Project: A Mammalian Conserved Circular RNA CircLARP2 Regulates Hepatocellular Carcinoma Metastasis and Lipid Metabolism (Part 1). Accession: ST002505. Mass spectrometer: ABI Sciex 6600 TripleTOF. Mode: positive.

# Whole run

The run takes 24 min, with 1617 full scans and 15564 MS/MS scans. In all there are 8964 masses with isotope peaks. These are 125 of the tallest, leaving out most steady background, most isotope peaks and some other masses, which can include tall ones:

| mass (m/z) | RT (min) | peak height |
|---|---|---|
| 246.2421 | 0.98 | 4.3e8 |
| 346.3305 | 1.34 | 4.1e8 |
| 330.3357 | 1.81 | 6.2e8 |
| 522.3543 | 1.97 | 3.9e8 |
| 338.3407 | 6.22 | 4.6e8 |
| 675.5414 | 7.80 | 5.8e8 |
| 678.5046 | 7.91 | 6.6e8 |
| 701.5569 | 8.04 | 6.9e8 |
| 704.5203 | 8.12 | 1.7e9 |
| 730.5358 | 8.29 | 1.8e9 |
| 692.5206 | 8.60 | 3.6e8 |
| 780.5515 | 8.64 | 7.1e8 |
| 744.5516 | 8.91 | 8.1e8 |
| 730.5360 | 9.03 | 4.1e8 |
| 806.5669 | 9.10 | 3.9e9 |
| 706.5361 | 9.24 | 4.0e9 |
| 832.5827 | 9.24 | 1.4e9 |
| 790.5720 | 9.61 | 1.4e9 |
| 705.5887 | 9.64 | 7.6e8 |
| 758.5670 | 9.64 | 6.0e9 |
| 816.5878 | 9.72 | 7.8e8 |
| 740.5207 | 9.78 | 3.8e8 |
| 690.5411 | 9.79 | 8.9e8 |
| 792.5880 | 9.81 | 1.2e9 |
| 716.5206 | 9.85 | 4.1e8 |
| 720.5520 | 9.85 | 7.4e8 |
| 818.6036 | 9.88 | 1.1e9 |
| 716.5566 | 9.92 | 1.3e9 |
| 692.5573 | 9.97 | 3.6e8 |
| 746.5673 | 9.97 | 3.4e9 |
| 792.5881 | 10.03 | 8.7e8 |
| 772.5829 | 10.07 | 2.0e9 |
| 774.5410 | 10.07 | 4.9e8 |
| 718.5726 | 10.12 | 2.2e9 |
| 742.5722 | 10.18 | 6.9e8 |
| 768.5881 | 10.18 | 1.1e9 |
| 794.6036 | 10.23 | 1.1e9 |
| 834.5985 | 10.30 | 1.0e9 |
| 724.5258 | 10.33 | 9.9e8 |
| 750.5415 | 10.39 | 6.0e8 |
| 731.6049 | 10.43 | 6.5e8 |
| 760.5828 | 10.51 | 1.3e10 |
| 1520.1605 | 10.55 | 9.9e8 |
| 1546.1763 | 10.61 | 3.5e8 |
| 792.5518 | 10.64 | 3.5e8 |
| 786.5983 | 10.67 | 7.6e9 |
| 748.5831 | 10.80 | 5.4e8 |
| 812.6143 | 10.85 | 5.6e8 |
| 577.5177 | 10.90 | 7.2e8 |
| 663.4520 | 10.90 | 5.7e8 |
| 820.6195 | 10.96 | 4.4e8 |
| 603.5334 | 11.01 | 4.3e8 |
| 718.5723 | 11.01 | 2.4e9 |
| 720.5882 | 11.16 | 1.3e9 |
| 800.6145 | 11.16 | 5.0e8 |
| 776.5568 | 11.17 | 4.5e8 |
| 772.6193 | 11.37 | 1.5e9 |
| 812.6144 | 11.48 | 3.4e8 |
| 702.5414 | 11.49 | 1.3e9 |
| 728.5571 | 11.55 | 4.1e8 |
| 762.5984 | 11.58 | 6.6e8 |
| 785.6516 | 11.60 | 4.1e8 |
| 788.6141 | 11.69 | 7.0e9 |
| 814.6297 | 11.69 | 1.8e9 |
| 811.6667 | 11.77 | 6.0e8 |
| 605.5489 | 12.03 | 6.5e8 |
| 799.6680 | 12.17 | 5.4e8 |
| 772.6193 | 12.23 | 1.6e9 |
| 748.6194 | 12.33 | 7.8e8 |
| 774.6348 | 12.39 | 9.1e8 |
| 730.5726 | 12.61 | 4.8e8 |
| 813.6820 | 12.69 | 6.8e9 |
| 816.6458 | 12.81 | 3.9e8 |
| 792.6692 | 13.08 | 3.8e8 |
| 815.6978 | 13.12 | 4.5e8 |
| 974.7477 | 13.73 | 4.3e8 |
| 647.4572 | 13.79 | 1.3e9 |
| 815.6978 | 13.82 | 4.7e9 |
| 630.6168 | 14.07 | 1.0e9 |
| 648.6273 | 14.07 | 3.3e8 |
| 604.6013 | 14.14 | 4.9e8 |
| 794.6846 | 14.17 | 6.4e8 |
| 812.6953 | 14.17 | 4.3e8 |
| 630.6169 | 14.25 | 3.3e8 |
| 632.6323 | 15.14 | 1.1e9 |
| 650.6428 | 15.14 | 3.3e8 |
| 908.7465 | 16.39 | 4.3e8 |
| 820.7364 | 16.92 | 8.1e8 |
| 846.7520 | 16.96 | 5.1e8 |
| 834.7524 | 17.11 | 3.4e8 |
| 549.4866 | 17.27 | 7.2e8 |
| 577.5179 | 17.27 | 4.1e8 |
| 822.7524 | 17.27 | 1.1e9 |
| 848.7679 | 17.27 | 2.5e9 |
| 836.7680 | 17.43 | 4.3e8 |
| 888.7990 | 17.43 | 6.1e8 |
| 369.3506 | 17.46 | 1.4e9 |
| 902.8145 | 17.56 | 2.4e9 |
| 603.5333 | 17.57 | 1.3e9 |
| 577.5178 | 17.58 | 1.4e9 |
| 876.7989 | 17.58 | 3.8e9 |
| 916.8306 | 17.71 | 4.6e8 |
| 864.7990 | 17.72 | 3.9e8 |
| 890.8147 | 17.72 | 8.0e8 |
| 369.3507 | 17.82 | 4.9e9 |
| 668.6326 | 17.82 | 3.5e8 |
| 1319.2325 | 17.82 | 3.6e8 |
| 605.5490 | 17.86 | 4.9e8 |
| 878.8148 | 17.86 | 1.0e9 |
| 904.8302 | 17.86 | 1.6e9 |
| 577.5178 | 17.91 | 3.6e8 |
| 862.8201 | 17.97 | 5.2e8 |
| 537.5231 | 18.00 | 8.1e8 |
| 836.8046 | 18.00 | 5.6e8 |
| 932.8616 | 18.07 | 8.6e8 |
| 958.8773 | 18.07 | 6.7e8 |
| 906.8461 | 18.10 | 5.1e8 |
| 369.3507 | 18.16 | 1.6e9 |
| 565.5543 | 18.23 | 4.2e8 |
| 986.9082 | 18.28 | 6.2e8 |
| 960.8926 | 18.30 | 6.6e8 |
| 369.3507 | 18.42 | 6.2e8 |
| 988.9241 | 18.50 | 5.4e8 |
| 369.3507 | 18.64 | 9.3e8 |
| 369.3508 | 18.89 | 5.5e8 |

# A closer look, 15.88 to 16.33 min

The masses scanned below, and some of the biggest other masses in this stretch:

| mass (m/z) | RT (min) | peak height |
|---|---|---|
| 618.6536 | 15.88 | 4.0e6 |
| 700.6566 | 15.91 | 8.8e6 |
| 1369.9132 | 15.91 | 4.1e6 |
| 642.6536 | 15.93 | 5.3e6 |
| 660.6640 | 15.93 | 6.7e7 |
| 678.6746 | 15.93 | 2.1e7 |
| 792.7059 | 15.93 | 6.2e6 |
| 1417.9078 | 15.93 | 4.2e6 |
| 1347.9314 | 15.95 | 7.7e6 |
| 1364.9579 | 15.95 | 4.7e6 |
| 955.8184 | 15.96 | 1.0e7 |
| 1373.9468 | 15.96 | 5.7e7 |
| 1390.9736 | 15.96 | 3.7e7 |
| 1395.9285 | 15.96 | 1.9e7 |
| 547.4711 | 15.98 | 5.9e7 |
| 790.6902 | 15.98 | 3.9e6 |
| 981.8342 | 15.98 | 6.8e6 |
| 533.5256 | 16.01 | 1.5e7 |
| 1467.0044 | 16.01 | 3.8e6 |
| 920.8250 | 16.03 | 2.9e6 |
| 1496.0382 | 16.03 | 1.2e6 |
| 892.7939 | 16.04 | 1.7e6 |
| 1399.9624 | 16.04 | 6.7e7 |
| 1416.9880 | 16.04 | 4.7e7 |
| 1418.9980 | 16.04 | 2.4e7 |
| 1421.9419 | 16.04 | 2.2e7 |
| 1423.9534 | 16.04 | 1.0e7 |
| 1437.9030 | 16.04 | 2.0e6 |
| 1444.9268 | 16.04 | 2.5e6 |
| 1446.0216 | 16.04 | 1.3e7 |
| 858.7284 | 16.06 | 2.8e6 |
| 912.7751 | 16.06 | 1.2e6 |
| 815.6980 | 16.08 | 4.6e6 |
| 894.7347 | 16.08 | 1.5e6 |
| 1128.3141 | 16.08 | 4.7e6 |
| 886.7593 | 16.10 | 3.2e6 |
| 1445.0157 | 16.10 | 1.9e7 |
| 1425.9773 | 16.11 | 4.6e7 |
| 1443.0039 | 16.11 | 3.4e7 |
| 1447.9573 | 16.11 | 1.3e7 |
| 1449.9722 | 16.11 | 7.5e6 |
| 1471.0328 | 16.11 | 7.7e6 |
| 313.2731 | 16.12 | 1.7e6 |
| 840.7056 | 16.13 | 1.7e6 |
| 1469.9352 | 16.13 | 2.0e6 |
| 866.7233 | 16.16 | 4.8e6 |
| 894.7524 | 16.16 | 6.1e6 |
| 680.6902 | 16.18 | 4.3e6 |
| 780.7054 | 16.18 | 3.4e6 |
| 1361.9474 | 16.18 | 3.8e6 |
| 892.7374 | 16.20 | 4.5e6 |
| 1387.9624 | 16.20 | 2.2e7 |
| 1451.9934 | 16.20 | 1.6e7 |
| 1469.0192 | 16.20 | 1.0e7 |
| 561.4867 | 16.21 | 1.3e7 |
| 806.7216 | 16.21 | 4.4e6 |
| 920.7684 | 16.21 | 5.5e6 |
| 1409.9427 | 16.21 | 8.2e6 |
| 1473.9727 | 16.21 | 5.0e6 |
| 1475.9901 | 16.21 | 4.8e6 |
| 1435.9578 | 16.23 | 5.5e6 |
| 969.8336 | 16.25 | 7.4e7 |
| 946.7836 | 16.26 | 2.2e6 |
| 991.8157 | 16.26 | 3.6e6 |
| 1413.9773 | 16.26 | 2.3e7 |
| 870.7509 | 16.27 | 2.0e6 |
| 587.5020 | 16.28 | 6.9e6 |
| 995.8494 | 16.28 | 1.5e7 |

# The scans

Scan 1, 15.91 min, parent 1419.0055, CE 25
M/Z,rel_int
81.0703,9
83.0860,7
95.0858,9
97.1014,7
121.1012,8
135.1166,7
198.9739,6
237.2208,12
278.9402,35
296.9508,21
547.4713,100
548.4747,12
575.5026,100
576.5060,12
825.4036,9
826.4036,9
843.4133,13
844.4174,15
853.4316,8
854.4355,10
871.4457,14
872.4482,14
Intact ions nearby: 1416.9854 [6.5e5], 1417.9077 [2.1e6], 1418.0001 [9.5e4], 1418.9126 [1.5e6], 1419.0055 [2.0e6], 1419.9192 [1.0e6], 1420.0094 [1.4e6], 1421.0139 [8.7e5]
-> By mass alone: 135.1166 C10H15+, 121.1012 C9H13+, 95.0858 C7H11+, 83.0860 C6H11+, 81.0703 C6H9+.

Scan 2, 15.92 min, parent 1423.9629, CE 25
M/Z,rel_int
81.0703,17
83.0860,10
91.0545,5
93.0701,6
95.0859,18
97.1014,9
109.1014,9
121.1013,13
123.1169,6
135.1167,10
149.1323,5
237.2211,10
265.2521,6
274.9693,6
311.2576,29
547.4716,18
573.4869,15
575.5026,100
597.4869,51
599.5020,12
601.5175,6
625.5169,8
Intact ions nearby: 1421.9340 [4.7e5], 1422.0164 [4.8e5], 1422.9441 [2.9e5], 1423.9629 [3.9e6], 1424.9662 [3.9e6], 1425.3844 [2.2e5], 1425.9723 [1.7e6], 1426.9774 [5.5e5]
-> Best ion formula, uncertain: C79H141O17P2+. Some main peaks are unassigned, so the spectrum may be mixed.

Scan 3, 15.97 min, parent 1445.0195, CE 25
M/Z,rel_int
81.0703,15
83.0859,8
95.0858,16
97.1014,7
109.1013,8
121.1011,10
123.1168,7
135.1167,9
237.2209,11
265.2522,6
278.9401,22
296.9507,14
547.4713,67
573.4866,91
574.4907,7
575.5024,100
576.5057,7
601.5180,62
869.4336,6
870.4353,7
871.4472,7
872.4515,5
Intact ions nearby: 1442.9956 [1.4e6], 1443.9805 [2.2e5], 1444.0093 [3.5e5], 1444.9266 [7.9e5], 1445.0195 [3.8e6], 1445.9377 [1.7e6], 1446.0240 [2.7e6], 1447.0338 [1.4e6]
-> Assigned product ions: 237.2209 C16H29O+, 121.1011 C9H13+, 95.0858 C7H11+, 81.0703 C6H9+. Ion formula C79H148NO17P2+; adduct and structure open. Some main peaks are unassigned, so the spectrum may be mixed.

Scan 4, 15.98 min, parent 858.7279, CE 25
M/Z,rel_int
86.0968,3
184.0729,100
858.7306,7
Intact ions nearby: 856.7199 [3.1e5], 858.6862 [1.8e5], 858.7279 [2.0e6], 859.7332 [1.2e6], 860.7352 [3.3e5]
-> [M+H]+ of PC O-42:1, C50H100NO7P.

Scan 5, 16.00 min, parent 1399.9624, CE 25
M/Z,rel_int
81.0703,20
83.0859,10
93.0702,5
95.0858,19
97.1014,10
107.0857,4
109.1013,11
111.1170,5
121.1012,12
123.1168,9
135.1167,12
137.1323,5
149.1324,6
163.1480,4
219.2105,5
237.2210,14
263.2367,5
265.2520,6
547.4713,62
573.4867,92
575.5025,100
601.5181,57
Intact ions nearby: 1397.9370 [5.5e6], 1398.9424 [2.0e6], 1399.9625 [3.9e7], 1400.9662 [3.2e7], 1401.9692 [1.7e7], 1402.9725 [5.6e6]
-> Best ion formula, uncertain: C77H141O17P2+. Some main peaks are unassigned, so the spectrum may be mixed.

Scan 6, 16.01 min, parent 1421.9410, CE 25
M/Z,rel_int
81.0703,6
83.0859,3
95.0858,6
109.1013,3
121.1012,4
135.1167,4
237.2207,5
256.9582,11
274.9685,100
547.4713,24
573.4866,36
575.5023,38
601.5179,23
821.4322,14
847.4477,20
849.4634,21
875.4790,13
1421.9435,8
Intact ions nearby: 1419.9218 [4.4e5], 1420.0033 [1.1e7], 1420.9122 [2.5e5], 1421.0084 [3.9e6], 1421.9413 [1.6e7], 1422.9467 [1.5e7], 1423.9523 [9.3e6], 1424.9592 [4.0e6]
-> Comes out with scan 5, and together they fit one molecule, C77H140O17P2, as [M+H]+ there and [M+Na]+ here. So this ion is probably C77H140NaO17P2+.

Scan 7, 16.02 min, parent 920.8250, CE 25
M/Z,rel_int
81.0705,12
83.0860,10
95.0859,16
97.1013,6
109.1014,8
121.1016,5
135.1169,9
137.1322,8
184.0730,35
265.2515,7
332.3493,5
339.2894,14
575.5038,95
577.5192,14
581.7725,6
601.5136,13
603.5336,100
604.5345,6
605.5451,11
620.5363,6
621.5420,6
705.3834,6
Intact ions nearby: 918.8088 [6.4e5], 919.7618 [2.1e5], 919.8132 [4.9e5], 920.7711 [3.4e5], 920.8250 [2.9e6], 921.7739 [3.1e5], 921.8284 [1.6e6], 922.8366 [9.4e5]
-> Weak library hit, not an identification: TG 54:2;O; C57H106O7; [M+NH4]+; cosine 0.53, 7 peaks. By mass alone: 137.1322 C10H17+, 135.1169 C10H15+, 109.1014 C8H13+, 95.0859 C7H11+, 83.0860 C6H11+.

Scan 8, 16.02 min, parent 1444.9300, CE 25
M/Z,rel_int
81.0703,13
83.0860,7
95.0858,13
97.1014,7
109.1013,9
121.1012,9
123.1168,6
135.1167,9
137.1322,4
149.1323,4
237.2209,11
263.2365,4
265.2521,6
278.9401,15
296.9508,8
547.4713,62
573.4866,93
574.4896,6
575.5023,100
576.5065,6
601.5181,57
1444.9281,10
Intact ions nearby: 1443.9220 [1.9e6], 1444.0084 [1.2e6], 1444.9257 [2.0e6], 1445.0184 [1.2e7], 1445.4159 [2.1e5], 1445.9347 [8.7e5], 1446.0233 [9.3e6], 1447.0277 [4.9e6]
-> By mass alone: 135.1167 C10H15+, 121.1012 C9H13+, 109.1013 C8H13+, 95.0858 C7H11+, 81.0703 C6H9+. The spectrum may be mixed.

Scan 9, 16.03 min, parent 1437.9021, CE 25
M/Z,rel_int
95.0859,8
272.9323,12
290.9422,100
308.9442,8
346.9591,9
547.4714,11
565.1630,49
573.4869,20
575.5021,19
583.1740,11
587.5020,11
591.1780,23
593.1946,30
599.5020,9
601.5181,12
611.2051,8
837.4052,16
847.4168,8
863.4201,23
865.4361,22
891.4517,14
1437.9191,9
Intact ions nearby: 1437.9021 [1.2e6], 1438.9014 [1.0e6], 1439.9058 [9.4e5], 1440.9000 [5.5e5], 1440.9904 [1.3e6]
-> By mass alone: 95.0859 C7H11+.

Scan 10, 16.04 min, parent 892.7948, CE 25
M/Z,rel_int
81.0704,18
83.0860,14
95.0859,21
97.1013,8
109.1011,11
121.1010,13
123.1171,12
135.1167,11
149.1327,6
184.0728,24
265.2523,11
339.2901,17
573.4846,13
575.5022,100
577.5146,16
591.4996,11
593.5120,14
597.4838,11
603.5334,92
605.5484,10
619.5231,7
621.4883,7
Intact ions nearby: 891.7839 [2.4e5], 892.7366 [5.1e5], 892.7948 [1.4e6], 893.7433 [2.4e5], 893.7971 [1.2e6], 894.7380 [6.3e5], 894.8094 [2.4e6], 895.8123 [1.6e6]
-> Fragment formulas: 603.5334 C39H71O4+, 575.5022 C37H67O4+, 339.2901 C21H39O3+, 95.0859 C7H11+, 83.0860 C6H11+, 81.0704 C6H9+. Best ion formula, uncertain: C55H106NO7+.

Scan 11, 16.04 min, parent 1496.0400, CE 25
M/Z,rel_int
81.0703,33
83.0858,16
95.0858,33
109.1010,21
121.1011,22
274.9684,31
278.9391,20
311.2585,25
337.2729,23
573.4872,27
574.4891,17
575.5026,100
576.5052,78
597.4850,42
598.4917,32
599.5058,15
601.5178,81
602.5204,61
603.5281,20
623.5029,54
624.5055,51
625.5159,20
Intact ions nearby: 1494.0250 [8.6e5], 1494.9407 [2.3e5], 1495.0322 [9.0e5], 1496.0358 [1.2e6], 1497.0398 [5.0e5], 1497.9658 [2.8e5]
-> Best ion formula, uncertain: C83H150NO17P2+. The selected precursor is its M+1 isotope peak.

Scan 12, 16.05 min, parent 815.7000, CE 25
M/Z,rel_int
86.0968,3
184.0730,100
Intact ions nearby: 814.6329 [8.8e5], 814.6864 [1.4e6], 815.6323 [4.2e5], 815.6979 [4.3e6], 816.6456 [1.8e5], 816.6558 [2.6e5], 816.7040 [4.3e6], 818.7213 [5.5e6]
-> [M+H]+ of SM 42:1;O2, C47H95N2O6P.

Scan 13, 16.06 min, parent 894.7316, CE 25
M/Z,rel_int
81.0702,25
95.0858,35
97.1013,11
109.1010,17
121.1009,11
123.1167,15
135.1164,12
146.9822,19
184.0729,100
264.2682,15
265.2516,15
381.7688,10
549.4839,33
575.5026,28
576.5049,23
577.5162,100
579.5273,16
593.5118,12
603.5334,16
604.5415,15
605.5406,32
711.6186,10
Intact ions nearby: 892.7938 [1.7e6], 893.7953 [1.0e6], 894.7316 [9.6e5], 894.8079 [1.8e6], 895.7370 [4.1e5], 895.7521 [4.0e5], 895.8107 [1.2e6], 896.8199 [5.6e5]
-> By mass alone: 123.1167 C9H15+, 109.1010 C8H13+, 97.1013 C7H13+, 95.0858 C7H11+, 81.0702 C6H9+. The spectrum may be mixed.

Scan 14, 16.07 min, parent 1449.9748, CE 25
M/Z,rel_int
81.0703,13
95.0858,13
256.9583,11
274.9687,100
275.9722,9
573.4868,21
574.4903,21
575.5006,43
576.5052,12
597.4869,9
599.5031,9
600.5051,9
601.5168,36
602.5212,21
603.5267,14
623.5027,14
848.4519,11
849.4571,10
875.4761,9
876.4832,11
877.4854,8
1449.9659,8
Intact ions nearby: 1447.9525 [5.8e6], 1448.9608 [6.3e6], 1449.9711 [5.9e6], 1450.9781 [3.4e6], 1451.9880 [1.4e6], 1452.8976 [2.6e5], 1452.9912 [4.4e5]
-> Assigned ions: 274.9687 C3H10NaO9P2+, 256.9583 C3H8NaO8P2+, 95.0858 C7H11+, 81.0703 C6H9+. Best ion formula, uncertain: C79H144NaO17P2+. Some main peaks are unassigned, so the spectrum may be mixed.

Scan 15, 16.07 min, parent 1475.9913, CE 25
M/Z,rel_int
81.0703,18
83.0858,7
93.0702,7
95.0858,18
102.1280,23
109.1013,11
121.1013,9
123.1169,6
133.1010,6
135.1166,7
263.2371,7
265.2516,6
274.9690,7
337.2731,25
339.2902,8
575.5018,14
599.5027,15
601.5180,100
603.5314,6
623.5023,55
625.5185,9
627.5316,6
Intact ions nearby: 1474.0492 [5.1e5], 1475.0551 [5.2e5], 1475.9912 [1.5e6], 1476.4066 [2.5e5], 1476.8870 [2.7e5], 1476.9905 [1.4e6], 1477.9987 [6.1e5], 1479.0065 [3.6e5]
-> Best ion formula, uncertain: C81H146NaO17P2+. Another ion of the same compound would help confirm this. Some main peaks are unassigned, so the spectrum may be mixed.

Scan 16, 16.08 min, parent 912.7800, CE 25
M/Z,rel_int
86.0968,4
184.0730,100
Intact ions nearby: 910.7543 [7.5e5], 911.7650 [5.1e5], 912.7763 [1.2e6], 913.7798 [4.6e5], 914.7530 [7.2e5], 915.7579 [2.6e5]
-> Likely formula C54H106NO7P ([M+H]+, ion C54H107NO7P+).

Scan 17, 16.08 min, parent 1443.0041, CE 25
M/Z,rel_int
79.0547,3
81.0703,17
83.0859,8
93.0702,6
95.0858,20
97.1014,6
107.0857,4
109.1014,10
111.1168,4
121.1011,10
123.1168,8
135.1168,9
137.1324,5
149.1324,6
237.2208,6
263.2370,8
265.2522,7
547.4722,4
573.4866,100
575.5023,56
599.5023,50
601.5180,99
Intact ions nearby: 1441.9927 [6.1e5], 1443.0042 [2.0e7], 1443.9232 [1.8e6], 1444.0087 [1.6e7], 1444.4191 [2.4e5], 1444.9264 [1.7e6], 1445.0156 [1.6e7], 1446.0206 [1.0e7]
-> Fragment formulas: 135.1168 C10H15+, 121.1011 C9H13+, 109.1014 C8H13+, 95.0858 C7H11+, 83.0859 C6H11+, 81.0703 C6H9+. Ion formula C79H146NO17P2+; adduct and structure open. Some main peaks are unassigned, so the spectrum may be mixed.

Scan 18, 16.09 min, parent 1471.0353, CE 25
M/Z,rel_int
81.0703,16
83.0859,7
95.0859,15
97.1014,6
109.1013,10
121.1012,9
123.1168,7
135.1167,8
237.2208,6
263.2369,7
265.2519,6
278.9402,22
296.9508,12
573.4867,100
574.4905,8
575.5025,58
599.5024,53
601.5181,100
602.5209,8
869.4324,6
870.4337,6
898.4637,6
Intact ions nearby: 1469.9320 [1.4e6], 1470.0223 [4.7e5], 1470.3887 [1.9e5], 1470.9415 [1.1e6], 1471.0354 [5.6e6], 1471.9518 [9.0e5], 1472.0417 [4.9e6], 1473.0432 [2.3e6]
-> Best ion formula, uncertain: C81H150NO17P2+. Some main peaks are unassigned, so the spectrum may be mixed.

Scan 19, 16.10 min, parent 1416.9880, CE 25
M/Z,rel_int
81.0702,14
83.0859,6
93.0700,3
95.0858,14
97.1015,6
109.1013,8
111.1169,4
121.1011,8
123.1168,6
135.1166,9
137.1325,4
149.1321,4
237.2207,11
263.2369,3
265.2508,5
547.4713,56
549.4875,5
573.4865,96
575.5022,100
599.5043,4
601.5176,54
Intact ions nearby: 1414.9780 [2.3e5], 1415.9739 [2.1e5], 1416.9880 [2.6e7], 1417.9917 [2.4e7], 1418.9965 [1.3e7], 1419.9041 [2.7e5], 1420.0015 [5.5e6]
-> Comes out with scan 5, and together they fit one molecule, C77H140O17P2, as [M+H]+ there and [M+NH4]+ here. So this ion is probably C77H144NO17P2+.

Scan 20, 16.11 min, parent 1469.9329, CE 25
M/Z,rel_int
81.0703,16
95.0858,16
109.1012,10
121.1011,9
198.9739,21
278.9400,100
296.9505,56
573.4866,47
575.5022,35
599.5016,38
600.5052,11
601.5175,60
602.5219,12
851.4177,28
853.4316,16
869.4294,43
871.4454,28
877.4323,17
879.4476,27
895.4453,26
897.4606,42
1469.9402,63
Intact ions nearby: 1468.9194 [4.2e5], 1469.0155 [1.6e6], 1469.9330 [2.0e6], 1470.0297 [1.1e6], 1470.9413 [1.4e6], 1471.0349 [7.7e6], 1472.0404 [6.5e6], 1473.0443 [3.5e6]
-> By mass alone: 121.1011 C9H13+, 109.1012 C8H13+, 95.0858 C7H11+, 81.0703 C6H9+.

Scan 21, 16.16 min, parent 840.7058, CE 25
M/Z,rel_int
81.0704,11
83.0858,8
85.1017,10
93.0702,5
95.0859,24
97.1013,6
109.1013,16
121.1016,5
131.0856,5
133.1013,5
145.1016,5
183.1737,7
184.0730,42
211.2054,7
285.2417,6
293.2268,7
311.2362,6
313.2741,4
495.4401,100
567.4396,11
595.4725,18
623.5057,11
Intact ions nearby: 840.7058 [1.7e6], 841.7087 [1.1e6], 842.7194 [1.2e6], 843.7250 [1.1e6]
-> By mass alone: 109.1013 C8H13+, 95.0859 C7H11+, 85.1017 C6H13+, 83.0858 C6H11+, 81.0704 C6H9+.

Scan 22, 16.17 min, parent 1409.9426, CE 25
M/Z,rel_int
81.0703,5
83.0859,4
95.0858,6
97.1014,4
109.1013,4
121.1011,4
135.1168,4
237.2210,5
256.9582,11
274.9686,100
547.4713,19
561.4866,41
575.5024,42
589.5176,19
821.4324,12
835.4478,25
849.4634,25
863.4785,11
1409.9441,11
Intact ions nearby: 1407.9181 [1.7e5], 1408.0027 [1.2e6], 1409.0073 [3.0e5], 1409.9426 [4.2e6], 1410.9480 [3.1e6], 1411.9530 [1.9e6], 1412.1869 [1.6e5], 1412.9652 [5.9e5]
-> By mass alone: 95.0858 C7H11+, 81.0703 C6H9+.

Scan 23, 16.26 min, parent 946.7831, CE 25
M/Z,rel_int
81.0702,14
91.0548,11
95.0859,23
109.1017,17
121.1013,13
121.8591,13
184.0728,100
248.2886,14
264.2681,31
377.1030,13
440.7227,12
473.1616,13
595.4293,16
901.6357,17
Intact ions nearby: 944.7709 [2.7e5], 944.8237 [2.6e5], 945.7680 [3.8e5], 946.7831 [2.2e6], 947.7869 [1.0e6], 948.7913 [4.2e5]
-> By mass alone: 121.1013 C9H13+, 109.1017 C8H13+, 95.0859 C7H11+, 91.0548 C7H7+, 81.0702 C6H9+.

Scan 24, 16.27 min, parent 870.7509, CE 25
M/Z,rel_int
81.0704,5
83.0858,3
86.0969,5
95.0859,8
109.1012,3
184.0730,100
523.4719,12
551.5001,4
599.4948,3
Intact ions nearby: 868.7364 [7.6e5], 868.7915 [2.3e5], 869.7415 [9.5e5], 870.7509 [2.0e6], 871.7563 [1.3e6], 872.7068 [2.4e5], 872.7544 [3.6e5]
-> By mass alone: 95.0859 C7H11+, 86.0969 C5H12N+, 81.0704 C6H9+.

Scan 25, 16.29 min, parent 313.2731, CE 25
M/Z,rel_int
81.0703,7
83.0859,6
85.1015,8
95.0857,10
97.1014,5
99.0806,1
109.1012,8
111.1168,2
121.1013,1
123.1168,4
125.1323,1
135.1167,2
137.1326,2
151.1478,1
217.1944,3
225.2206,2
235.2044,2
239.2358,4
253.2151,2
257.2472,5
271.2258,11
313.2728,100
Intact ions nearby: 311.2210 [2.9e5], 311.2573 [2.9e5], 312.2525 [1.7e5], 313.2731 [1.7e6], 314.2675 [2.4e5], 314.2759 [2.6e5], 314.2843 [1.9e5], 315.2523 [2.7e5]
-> Ion formula C19H37O3+; adduct and structure open. May be an in-source fragment.

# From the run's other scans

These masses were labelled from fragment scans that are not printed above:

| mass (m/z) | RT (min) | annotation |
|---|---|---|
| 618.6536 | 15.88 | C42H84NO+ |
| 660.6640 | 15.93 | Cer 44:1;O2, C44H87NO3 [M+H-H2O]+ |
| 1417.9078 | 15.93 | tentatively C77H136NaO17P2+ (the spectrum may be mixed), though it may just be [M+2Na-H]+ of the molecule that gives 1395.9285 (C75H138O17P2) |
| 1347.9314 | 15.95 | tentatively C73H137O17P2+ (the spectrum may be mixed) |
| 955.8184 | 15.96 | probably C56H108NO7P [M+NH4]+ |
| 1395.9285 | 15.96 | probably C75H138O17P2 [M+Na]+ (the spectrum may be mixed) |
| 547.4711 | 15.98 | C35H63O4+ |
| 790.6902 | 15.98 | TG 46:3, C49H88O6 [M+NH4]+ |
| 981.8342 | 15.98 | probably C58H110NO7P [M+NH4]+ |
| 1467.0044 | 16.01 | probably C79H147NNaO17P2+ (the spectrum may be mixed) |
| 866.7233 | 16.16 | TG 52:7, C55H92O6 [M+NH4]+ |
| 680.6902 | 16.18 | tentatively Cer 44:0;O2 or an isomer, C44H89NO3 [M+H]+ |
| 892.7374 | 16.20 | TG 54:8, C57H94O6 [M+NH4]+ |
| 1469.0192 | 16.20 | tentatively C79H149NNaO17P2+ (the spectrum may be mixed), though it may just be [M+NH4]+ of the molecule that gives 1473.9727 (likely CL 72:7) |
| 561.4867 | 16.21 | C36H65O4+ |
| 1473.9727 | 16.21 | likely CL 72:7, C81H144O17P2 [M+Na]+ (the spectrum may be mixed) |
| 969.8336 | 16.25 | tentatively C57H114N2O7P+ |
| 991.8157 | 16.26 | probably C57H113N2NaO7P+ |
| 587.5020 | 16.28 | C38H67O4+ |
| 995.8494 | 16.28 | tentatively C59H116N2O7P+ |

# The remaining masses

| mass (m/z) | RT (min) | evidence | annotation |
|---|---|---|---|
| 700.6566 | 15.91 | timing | probably [M+Na]+ of the molecule that gives 660.6640 (Cer 44:1;O2) |
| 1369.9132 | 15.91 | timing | probably [M+Na]+ of the molecule that gives 1347.9314 (tentatively C73H136O17P2) |
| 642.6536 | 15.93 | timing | probably [M+H-2H2O]+ of the molecule that gives 660.6640 (Cer 44:1;O2) |
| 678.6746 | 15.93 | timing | probably [M+H]+ of the molecule that gives 660.6640 (Cer 44:1;O2) |
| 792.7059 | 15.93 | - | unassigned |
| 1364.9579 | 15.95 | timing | probably [M+NH4]+ of the molecule that gives 1347.9314 (tentatively C73H136O17P2) |
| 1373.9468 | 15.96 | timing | probably [M+H]+ of the molecule that gives 1395.9285 (C75H138O17P2) |
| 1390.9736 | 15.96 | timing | probably [M+NH4]+ of the molecule that gives 1395.9285 (C75H138O17P2) |
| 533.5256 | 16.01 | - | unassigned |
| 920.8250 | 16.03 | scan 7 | unassigned |
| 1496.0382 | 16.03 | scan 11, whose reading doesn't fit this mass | unassigned |
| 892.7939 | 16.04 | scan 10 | tentatively C55H106NO7+ |
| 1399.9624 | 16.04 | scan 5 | tentatively C77H141O17P2+ (the spectrum may be mixed), which with 1421.9419 and 1416.9880 fits [M+H]+ of C77H140O17P2 |
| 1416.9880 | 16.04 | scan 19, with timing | probably [M+NH4]+ of the molecule that gives 1399.9624 (tentatively C77H140O17P2) |
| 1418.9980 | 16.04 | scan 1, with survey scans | probably an isotope peak of 1416.9880 |
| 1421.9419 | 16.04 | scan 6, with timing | probably [M+Na]+ of the molecule that gives 1399.9624 (tentatively C77H140O17P2) |
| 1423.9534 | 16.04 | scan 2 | tentatively C79H141O17P2+ (the spectrum may be mixed) |
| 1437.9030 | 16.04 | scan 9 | unassigned |
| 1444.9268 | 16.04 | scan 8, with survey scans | probably an isotope peak of 1443.9229 |
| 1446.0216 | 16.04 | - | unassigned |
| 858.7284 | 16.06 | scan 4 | PC O-42:1, C50H100NO7P [M+H]+ |
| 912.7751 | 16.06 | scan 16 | probably C54H106NO7P [M+H]+ |
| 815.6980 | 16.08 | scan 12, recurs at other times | SM 42:1;O2, C47H95N2O6P [M+H]+ (perhaps background, or a peak's tail) |
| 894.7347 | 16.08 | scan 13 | unassigned |
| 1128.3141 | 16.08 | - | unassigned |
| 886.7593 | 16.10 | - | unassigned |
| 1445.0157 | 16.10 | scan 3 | probably C79H148NO17P2+ (the spectrum may be mixed) |
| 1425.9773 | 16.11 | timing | probably [M+H]+ of the molecule that gives 1443.0039 (C79H142O17P2) |
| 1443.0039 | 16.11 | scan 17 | probably C79H146NO17P2+ (the spectrum may be mixed), which with 1425.9773 and 1447.9573 fits [M+NH4]+ of C79H142O17P2 |
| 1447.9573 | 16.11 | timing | probably [M+Na]+ of the molecule that gives 1443.0039 (C79H142O17P2) |
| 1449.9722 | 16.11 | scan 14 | tentatively C79H144NaO17P2+ (the spectrum may be mixed) |
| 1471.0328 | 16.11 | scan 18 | tentatively C81H150NO17P2+ (the spectrum may be mixed) |
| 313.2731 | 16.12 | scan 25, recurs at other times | C19H37O3+ (perhaps background, or a peak's tail) |
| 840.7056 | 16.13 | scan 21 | unassigned |
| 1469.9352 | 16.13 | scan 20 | unassigned |
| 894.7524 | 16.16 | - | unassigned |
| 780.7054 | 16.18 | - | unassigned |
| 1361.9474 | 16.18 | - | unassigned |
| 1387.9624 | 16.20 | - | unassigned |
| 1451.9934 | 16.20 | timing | probably [M+H]+ of the molecule that gives 1473.9727 (likely CL 72:7) |
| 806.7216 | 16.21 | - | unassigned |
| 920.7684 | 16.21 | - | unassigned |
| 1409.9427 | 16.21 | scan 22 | unassigned |
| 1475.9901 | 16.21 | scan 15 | tentatively C81H146NaO17P2+ (the spectrum may be mixed) |
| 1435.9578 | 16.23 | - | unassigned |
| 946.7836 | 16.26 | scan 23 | unassigned |
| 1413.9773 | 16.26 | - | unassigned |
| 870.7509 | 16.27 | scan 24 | unassigned |

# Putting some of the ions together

- At 15.93 min, 4 masses probably come from one molecule, Cer 44:1;O2 (C44H87NO3): 660.6640 [M+H-H2O]+, 678.6746 [M+H]+, 700.6566 [M+Na]+ and 642.6536 [M+H-2H2O]+.
- At 15.95 min, 3 masses probably come from one molecule, C73H136O17P2: 1347.9314 [M+H]+, 1369.9132 [M+Na]+ and 1364.9579 [M+NH4]+.
- At 15.96 min, 3 masses probably come from one molecule, C75H138O17P2: 1395.9285 [M+Na]+, 1373.9468 [M+H]+ and 1390.9736 [M+NH4]+.
- At 16.04 min, 3 masses probably come from one molecule, C77H140O17P2: 1399.9624 [M+H]+, 1421.9419 [M+Na]+ and 1416.9880 [M+NH4]+.
- At 16.11 min, 3 masses probably come from one molecule, C79H142O17P2: 1443.0039 [M+NH4]+, 1425.9773 [M+H]+ and 1447.9573 [M+Na]+.
- At 16.21 min, 2 masses probably come from one molecule, likely CL 72:7 (C81H144O17P2): 1473.9727 [M+Na]+ and 1451.9934 [M+H]+.